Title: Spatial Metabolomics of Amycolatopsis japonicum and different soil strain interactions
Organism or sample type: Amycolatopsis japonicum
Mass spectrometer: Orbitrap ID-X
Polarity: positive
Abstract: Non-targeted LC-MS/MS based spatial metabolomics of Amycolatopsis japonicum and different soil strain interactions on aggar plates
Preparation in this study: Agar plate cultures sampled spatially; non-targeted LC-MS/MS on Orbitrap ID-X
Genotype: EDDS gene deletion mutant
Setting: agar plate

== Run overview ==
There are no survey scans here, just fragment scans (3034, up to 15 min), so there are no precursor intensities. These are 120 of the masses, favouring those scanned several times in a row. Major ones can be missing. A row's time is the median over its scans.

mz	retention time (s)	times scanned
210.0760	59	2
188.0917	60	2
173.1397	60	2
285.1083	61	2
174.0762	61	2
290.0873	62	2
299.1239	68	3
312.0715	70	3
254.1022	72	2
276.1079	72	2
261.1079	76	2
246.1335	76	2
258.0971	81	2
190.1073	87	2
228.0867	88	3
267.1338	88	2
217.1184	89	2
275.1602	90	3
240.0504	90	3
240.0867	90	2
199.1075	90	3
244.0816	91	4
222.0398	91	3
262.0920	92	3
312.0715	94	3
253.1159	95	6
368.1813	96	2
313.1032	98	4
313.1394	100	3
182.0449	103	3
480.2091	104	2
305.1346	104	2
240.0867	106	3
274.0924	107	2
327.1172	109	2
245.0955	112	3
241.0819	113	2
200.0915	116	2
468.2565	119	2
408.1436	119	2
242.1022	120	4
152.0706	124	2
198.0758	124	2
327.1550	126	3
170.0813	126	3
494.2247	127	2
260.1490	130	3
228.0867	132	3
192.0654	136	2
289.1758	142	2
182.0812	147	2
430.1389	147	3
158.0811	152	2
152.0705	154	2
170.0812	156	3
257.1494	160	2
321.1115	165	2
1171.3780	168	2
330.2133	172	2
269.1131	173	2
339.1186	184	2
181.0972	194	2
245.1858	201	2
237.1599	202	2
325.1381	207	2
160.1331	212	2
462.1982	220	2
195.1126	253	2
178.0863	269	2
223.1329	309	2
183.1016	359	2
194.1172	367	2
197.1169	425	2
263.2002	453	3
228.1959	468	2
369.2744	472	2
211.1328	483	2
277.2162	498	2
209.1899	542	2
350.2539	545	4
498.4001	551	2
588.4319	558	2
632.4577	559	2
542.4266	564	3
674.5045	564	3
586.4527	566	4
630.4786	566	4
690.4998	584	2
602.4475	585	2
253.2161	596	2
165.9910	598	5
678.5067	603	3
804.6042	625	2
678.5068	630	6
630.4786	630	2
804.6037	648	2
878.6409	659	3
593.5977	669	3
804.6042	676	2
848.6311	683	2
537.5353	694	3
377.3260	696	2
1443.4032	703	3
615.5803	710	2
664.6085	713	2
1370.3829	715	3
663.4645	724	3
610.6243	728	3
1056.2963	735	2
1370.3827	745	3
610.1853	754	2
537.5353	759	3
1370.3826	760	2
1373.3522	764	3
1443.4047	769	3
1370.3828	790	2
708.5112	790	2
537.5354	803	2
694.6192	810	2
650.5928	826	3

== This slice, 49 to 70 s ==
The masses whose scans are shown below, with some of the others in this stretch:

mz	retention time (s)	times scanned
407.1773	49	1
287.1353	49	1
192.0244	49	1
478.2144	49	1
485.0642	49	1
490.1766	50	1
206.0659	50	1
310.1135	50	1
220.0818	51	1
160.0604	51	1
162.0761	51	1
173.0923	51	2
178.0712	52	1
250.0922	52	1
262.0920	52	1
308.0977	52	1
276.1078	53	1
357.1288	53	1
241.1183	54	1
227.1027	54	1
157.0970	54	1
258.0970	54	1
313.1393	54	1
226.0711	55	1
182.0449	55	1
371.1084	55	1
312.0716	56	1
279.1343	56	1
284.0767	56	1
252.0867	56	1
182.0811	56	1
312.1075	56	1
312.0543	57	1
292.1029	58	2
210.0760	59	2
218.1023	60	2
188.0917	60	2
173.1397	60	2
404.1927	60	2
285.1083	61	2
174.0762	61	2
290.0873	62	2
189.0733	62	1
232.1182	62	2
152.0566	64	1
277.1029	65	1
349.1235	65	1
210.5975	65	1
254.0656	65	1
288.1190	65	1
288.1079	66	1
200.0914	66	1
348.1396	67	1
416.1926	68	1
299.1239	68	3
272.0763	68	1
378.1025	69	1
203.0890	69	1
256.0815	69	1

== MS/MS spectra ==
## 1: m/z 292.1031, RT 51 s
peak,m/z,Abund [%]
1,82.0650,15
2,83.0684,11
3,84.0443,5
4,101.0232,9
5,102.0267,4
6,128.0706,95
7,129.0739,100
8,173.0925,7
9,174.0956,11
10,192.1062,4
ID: The ion is C11H18NO8+. A better scan would help confirm this.

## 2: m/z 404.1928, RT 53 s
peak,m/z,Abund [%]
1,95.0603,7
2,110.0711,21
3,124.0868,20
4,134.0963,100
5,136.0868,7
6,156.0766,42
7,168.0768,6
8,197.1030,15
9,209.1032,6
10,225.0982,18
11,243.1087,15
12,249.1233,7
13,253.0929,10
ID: Tentatively CNC(Cc1ccccc1)C(=O)NC(CNC(Cc1c[nH]cn1)C(=O)O)C(=O)O or a related isomer (C19H25N5O5, [M+H]+). (p = 0.68). Class: Carboxylic acids and derivatives.
Peak formulas, by exact mass:
- 95.0603 C5H7N2+
- 110.0711 C5H8N3+
- 124.0868 C6H10N3+
- 134.0963 C9H12N+
- 136.0868 C7H10N3+
- 156.0766 C6H10N3O2+
- 168.0768 C7H10N3O2+
- 197.1030 C8H13N4O2+
- 209.1032 C9H13N4O2+
- 225.0982 C9H13N4O3+
- 243.1087 C9H15N4O4+
- 249.1233 C13H17N2O3+
- 253.0929 C10H13N4O4+

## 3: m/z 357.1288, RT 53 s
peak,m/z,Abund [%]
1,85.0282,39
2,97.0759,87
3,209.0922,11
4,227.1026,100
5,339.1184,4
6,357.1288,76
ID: Tentative composition C15H21N2O8+. Another ion of the same compound would help confirm this. (p = 0.54).
Peak formulas, by exact mass:
- 85.0282 C4H5O2+
- 97.0759 C5H9N2+
- 209.0922 C10H13N2O3+
- 227.1026 C10H15N2O4+
- 339.1184 C15H19N2O7+
- 357.1288 C15H21N2O8+ precursor

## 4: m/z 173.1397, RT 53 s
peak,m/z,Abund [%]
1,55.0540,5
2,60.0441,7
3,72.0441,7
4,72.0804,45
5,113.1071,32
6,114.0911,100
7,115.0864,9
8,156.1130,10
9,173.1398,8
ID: Likely Acetylagmatine, CC(=O)NCCCCNC(=N)N (C7H16N4O, [M+H]+). (p = 0.79). Class: Carboxylic acids and derivatives.
Candidates for C7H16N4O [M+H]+, with the chance of each:
- 0.79 Acetylagmatine, CC(=O)NCCCCNC(=N)N
- 0.21 something else
Peak formulas, by exact mass:
- 55.0540 C4H7+
- 60.0441 C2H6NO+
- 72.0441 C3H6NO+
- 72.0804 C4H10N+
- 113.1071 C6H13N2+
- 114.0911 C6H12NO+ from *CCCCNC(C)=O
- 115.0864 C5H11N2O+
- 156.1130 C7H14N3O+
- 173.1398 C7H17N4O+ precursor

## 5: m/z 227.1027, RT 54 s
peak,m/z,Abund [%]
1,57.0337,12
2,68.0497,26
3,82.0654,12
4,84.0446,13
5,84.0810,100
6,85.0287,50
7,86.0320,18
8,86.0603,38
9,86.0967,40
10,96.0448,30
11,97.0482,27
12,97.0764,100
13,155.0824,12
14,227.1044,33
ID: The ion is C10H15N2O4+. (p = 0.99).
Peak formulas, by exact mass:
- 57.0337 C3H5O+
- 68.0497 C4H6N+
- 82.0654 C5H8N+
- 84.0446 C4H6NO+
- 84.0810 C5H10N+
- 85.0287 C4H5O2+
- 86.0603 C4H8NO+
- 86.0967 C5H12N+
- 96.0448 C5H6NO+
- 97.0764 C5H9N2+
- 227.1044 C10H15N2O4+ precursor

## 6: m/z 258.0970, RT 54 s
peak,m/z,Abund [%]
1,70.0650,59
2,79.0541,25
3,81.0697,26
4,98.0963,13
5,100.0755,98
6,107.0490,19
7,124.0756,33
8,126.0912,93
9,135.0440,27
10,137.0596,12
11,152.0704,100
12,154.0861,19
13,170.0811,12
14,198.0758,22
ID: The ion is C11H16NO6+. (p = 0.99).
Peak formulas, by exact mass:
- 70.0650 C4H8N+
- 79.0541 C6H7+
- 81.0697 C6H9+
- 98.0963 C6H12N+
- 100.0755 C5H10NO+
- 107.0490 C7H7O+
- 124.0756 C7H10NO+
- 126.0912 C7H12NO+
- 135.0440 C8H7O2+
- 137.0596 C8H9O2+
- 152.0704 C8H10NO2+
- 154.0861 C8H12NO2+
- 170.0811 C8H12NO3+
- 198.0758 C9H12NO4+

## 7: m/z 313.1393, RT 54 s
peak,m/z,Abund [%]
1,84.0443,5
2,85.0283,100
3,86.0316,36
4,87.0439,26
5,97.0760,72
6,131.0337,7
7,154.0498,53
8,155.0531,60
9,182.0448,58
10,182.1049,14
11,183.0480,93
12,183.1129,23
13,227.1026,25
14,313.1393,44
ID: Tentative composition C14H21N2O6+. (p = 0.63).
Peak formulas, by exact mass:
- 84.0443 C4H6NO+
- 85.0283 C4H5O2+
- 87.0439 C4H7O2+
- 97.0760 C5H9N2+
- 131.0337 C5H7O4+
- 154.0498 C7H8NO3+
- 182.0448 C8H8NO4+
- 182.1049 C9H14N2O2+•
- 183.1129 C9H15N2O2+
- 227.1026 C10H15N2O4+
- 313.1393 C14H21N2O6+ precursor

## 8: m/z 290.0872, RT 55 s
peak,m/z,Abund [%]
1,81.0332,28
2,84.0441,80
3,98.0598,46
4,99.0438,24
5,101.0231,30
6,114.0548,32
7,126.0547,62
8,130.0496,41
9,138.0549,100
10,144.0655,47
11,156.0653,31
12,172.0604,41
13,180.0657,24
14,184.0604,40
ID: The ion is C11H16NO8+. (p = 0.97). Class: Carboxylic acids and derivatives.
Peak formulas, by exact mass:
- 81.0332 C5H5O+
- 84.0441 C4H6NO+
- 98.0598 C5H8NO+
- 99.0438 C5H7O2+
- 101.0231 C4H5O3+
- 114.0548 C5H8NO2+
- 126.0547 C6H8NO2+
- 130.0496 C5H8NO3+
- 138.0549 C7H8NO2+
- 144.0655 C6H10NO3+
- 156.0653 C7H10NO3+
- 172.0604 C7H10NO4+
- 180.0657 C9H10NO3+
- 184.0604 C8H10NO4+

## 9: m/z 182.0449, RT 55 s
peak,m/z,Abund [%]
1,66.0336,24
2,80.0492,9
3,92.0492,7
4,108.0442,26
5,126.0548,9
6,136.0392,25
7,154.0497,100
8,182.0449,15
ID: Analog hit: 3-amino-4-hydroxybenzoic acid | Nc1cc(C(=O)O)ccc1O | [M+H-H2O]+ | delta +46.0055 | +CH2O2. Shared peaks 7, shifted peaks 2. That gives C8H8NO4+. Treat the relationship as a lead only.
Peak formulas, by exact mass:
- 80.0492 C5H6N+
- 92.0492 C6H6N+
- 108.0442 C6H6NO+
- 126.0548 C6H8NO2+
- 136.0392 C7H6NO2+
- 154.0497 C7H8NO3+
- 182.0449 C8H8NO4+ precursor

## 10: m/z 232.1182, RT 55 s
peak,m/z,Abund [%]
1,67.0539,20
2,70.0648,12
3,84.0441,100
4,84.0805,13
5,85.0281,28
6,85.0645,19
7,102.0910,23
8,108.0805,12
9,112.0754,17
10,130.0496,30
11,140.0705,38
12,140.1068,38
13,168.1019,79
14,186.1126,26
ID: Ion C10H18NO5+, likely [M+H]+ of C10H17NO5; structure open. (p = 0.91). Class: Carboxylic acids and derivatives.
Peak formulas, by exact mass:
- 67.0539 C5H7+
- 70.0648 C4H8N+
- 84.0441 C4H6NO+
- 84.0805 C5H10N+
- 85.0281 C4H5O2+
- 85.0645 C5H9O+
- 102.0910 C5H12NO+
- 108.0805 C7H10N+
- 112.0754 C6H10NO+
- 130.0496 C5H8NO3+
- 140.0705 C7H10NO2+
- 140.1068 C8H14NO+
- 168.1019 C9H14NO2+
- 186.1126 C9H16NO3+

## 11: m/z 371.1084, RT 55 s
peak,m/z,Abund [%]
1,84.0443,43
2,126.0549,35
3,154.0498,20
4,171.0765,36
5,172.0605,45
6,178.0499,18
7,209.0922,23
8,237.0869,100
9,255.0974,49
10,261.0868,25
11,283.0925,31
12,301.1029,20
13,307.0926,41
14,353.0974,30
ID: Ion C15H19N2O9+, likely [M+H]+ of C15H18N2O9; structure open. (p = 0.87).
Peak formulas, by exact mass:
- 84.0443 C4H6NO+
- 126.0549 C6H8NO2+
- 154.0498 C7H8NO3+
- 171.0765 C7H11N2O3+
- 172.0605 C7H10NO4+
- 178.0499 C9H8NO3+
- 209.0922 C10H13N2O3+
- 237.0869 C11H13N2O4+
- 255.0974 C11H15N2O5+
- 261.0868 C13H13N2O4+
- 283.0925 C12H15N2O6+
- 301.1029 C12H17N2O7+
- 307.0926 C14H15N2O6+
- 353.0974 C15H17N2O8+

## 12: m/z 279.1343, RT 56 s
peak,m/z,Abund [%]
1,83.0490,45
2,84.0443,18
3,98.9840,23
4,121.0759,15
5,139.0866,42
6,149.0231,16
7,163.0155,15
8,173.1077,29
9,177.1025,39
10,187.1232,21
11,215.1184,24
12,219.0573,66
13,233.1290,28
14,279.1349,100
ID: Tentative composition C14H19N2O4+. (p = 0.63).
Peak formulas, by exact mass:
- 83.0490 C5H7O+
- 84.0443 C4H6NO+
- 121.0759 C7H9N2+
- 139.0866 C7H11N2O+
- 149.0231 C8H5O3+
- 173.1077 C11H13N2+
- 177.1025 C10H13N2O+
- 187.1232 C12H15N2+
- 215.1184 C13H15N2O+
- 279.1349 C14H19N2O4+ precursor

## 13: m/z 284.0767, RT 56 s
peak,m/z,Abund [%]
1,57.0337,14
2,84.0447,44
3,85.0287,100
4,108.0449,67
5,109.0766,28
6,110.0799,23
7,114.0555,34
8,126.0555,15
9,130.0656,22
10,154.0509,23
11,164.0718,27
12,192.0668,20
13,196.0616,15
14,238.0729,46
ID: Tentative composition C12H14NO7+. Another ion of the same compound would help confirm this. (p = 0.83).
Peak formulas, by exact mass:
- 57.0337 C3H5O+
- 84.0447 C4H6NO+
- 85.0287 C4H5O2+
- 108.0449 C6H6NO+
- 114.0555 C5H8NO2+
- 126.0555 C6H8NO2+
- 130.0656 C9H8N+

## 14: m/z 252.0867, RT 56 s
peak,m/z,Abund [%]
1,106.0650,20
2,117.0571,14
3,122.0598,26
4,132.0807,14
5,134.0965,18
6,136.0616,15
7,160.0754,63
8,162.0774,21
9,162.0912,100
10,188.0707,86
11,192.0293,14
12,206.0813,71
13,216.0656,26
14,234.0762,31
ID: Ion C12H14NO5+, likely [M+H]+ of C12H13NO5; structure open. (p = 0.85).
Peak formulas, by exact mass:
- 106.0650 C7H8N+
- 117.0571 C8H7N+•
- 122.0598 C7H8NO+
- 132.0807 C9H10N+
- 134.0965 C9H12N+
- 160.0754 C10H10NO+
- 162.0912 C10H12NO+
- 188.0707 C11H10NO2+
- 192.0293 C9H6NO4+
- 206.0813 C11H12NO3+
- 216.0656 C12H10NO3+
- 234.0762 C12H12NO4+

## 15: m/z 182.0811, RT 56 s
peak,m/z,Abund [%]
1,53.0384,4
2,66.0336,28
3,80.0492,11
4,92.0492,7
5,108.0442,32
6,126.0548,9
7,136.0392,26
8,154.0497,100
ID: Ion C9H12NO3+, likely [M+H]+ of C9H11NO3; structure open. (p = 0.99).
Peak formulas, by exact mass:
- 53.0384 C4H5+
- 66.0336 C4H4N+
- 80.0492 C5H6N+
- 92.0492 C6H6N+
- 108.0442 C6H6NO+
- 126.0548 C6H8NO2+
- 136.0392 C7H6NO2+
- 154.0497 C7H8NO3+

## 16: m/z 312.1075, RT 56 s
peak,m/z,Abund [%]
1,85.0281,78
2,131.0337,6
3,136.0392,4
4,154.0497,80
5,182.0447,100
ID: Ion C14H18NO7+, likely [M+H]+ of C14H17NO7; structure open. (p = 0.71).
Peak formulas, by exact mass:
- 85.0281 C4H5O2+
- 131.0337 C5H7O4+
- 136.0392 C7H6NO2+
- 154.0497 C7H8NO3+
- 182.0447 C8H8NO4+

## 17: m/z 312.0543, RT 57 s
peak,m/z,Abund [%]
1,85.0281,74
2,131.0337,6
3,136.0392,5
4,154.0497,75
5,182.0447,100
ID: Candidate ion formulas, none certain: C13H14NO6S+, score 0.59. Top candidate: [M+H]+ of C13H13NO6S. Assuming C13H14NO6S+: fragment formulas: 182.0447 C8H8NO4+, 154.0497 C7H8NO3+, 136.0392 C7H6NO2+, 131.0337 C5H7O4+, 85.0281 C4H5O2+. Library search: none.

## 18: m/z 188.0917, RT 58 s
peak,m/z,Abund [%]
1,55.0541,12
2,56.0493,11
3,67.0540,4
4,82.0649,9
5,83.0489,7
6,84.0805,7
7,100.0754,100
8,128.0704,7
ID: The ion is C8H14NO4+. (p = 1.00). Class: Carboxylic acids and derivatives.
Peak formulas, by exact mass:
- 55.0541 C4H7+
- 56.0493 C3H6N+
- 67.0540 C5H7+
- 82.0649 C5H8N+
- 83.0489 C5H7O+
- 84.0805 C5H10N+
- 100.0754 C5H10NO+
- 128.0704 C6H10NO2+

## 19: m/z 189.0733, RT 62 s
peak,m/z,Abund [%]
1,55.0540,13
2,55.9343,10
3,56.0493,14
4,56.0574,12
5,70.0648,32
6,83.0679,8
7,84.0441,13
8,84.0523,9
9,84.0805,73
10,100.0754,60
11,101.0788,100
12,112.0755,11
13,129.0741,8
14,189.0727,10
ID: Fragments with one fitting formula: 112.0755 C6H10NO+, 84.0805 C5H10N+, 84.0441 C4H6NO+, 70.0648 C4H8N+, 56.0493 C3H6N+. Commonly read as 84.0805 (lysine or pipecolate immonium), 70.0648 (proline immonium), though other structures fit. Formula: undetermined. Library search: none.

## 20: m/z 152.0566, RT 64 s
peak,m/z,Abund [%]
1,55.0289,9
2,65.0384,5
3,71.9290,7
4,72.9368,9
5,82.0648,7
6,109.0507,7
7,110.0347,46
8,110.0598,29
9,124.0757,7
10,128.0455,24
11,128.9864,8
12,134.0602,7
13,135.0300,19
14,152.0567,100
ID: The ion is C5H6N5O+.

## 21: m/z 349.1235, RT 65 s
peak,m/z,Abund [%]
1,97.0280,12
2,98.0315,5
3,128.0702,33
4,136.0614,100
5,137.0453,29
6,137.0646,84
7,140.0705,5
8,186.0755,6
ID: The ion is C13H21N2O9+. A better scan would help confirm this.

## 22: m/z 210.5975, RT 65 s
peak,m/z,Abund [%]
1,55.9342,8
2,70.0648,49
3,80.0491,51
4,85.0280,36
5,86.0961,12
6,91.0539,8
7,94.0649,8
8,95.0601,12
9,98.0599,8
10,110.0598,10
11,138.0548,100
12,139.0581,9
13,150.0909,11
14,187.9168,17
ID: Formula: undetermined. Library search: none.

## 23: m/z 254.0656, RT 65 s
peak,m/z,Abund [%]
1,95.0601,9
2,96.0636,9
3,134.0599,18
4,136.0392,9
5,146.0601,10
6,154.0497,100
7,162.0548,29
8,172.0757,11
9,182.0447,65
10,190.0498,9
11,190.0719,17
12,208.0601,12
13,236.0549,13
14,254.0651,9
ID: The ion is C11H12NO6+. (p = 0.95).
Peak formulas, by exact mass:
- 134.0599 C8H8NO+
- 136.0392 C7H6NO2+
- 146.0601 C9H8NO+
- 154.0497 C7H8NO3+
- 162.0548 C9H8NO2+
- 182.0447 C8H8NO4+
- 190.0498 C10H8NO3+
- 208.0601 C10H10NO4+
- 236.0549 C11H10NO5+
- 254.0651 C11H12NO6+ precursor

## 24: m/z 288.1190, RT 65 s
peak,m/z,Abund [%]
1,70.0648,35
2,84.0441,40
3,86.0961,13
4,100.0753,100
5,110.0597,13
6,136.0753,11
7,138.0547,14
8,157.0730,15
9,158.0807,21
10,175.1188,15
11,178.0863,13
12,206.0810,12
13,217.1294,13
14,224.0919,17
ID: Tentative composition C11H18N3O6+. (p = 0.57).
Peak formulas, by exact mass:
- 70.0648 C4H8N+
- 84.0441 C4H6NO+
- 86.0961 C5H12N+
- 100.0753 C5H10NO+
- 110.0597 C6H8NO+
- 136.0753 C8H10NO+
- 138.0547 C7H8NO2+
- 158.0807 C7H12NO3+
- 178.0863 C10H12NO2+

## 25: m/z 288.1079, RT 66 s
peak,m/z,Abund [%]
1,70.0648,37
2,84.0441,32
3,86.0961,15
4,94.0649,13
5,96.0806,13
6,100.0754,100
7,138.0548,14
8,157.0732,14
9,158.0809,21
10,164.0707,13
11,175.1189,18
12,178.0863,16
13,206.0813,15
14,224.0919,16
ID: Ion C12H18NO7+, likely [M+H]+ of C12H17NO7; structure open. (p = 0.84).
Peak formulas, by exact mass:
- 70.0648 C4H8N+
- 84.0441 C4H6NO+
- 86.0961 C5H12N+
- 94.0649 C6H8N+
- 96.0806 C6H10N+
- 100.0754 C5H10NO+
- 138.0548 C7H8NO2+
- 158.0809 C7H12NO3+
- 164.0707 C9H10NO2+
- 178.0863 C10H12NO2+
- 206.0813 C11H12NO3+
- 224.0919 C11H14NO4+

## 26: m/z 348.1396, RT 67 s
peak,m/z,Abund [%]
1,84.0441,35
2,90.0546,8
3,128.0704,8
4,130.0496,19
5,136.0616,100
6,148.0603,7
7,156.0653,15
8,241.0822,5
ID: Tentative composition C13H22N3O8+.

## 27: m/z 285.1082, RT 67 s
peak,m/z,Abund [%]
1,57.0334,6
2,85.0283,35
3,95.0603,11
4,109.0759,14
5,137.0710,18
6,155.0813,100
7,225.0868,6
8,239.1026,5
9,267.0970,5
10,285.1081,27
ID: The ion is C12H17N2O6+. (p = 0.99). Class: Carboxylic acids and derivatives.
Peak formulas, by exact mass:
- 57.0334 C3H5O+
- 85.0283 C4H5O2+
- 95.0603 C5H7N2+
- 109.0759 C6H9N2+
- 137.0710 C7H9N2O+
- 155.0813 C7H11N2O2+
- 225.0868 C10H13N2O4+
- 239.1026 C11H15N2O4+
- 267.0970 C12H15N2O5+
- 285.1081 C12H17N2O6+ precursor

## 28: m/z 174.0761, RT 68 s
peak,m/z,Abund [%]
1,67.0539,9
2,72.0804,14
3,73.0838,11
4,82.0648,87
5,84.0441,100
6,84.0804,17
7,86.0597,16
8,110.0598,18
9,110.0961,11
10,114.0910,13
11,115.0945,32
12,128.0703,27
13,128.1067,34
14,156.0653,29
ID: The ion is C7H12NO4+. (p = 1.00). Class: Carboxylic acids and derivatives.
Candidates, with the chance of each:
- 0.06 2-(ethenylamino)pentanedioic acid, C=CNC(CCC(=O)O)C(=O)O as [M+H]+
- 0.04 2-(1-hydroxyethylamino)pentanedioic acid, CC(O)NC(CCC(=O)O)C(=O)O as [M+H-H2O]+
- 0.90 something else
Peak formulas, by exact mass:
- 67.0539 C5H7+
- 72.0804 C4H10N+
- 82.0648 C5H8N+
- 84.0441 C4H6NO+
- 84.0804 C5H10N+
- 86.0597 C4H8NO+
- 110.0598 C6H8NO+
- 128.0703 C6H10NO2+
- 156.0653 C7H10NO3+

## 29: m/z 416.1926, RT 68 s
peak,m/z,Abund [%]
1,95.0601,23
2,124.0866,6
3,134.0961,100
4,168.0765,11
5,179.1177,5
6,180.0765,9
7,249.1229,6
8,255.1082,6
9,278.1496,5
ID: Tentative composition C20H26N5O5+. (p = 0.68).
Peak formulas, by exact mass:
- 95.0601 C5H7N2+
- 124.0866 C6H10N3+
- 134.0961 C9H12N+
- 168.0765 C7H10N3O2+
- 179.1177 C10H15N2O+
- 180.0765 C8H10N3O2+
- 249.1229 C13H17N2O3+
- 255.1082 C10H15N4O4+
- 278.1496 C14H20N3O3+

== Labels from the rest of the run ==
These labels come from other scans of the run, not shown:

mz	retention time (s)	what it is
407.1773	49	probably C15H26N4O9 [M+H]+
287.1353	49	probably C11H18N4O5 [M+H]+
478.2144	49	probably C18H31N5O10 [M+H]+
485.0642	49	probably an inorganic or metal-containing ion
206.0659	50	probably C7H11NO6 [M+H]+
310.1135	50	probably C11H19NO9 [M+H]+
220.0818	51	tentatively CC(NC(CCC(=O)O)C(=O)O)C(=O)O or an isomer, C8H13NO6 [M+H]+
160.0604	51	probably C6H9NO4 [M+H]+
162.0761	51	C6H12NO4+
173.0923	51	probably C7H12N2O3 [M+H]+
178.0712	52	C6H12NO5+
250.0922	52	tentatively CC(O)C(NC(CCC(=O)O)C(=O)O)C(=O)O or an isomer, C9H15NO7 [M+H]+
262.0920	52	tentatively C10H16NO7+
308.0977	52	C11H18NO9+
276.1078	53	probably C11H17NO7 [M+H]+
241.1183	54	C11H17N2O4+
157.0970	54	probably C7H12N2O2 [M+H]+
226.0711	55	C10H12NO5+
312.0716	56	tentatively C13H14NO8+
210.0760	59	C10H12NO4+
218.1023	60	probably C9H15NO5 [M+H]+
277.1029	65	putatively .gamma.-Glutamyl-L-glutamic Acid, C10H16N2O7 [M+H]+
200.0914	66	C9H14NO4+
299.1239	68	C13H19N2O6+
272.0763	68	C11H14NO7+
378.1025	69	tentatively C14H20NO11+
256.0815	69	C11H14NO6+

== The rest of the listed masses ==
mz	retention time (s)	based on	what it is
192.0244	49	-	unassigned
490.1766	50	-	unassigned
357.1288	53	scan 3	tentatively C15H21N2O8+
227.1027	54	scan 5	C10H15N2O4+
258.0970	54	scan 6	C11H16NO6+
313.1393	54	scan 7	tentatively C14H21N2O6+
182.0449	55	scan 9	C8H8NO4+
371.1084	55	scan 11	probably C15H18N2O9 [M+H]+
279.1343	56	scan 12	tentatively C14H19N2O4+
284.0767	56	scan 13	tentatively C12H14NO7+
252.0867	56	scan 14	probably C12H13NO5 [M+H]+
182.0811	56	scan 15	probably C9H11NO3 [M+H]+
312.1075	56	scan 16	probably C14H17NO7 [M+H]+
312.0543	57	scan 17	unassigned
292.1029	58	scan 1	probably C11H18NO8+
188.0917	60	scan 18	C8H14NO4+
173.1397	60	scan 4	likely Acetylagmatine, C7H16N4O [M+H]+
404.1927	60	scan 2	tentatively CNC(Cc1ccccc1)C(=O)NC(CNC(Cc1c[nH]cn1)C(=O)O)C(=O)O or an isomer, C19H25N5O5 [M+H]+
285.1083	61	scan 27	C12H17N2O6+
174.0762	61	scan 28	C7H12NO4+
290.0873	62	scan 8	C11H16NO8+
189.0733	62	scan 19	unassigned
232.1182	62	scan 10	probably C10H17NO5 [M+H]+
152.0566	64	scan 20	probably C5H6N5O+
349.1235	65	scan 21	probably C13H21N2O9+
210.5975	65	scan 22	unassigned
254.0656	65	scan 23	C11H12NO6+
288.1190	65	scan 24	tentatively C11H18N3O6+
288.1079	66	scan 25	probably C12H17NO7 [M+H]+
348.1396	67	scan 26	tentatively C13H22N3O8+
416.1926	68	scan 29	tentatively C20H26N5O5+
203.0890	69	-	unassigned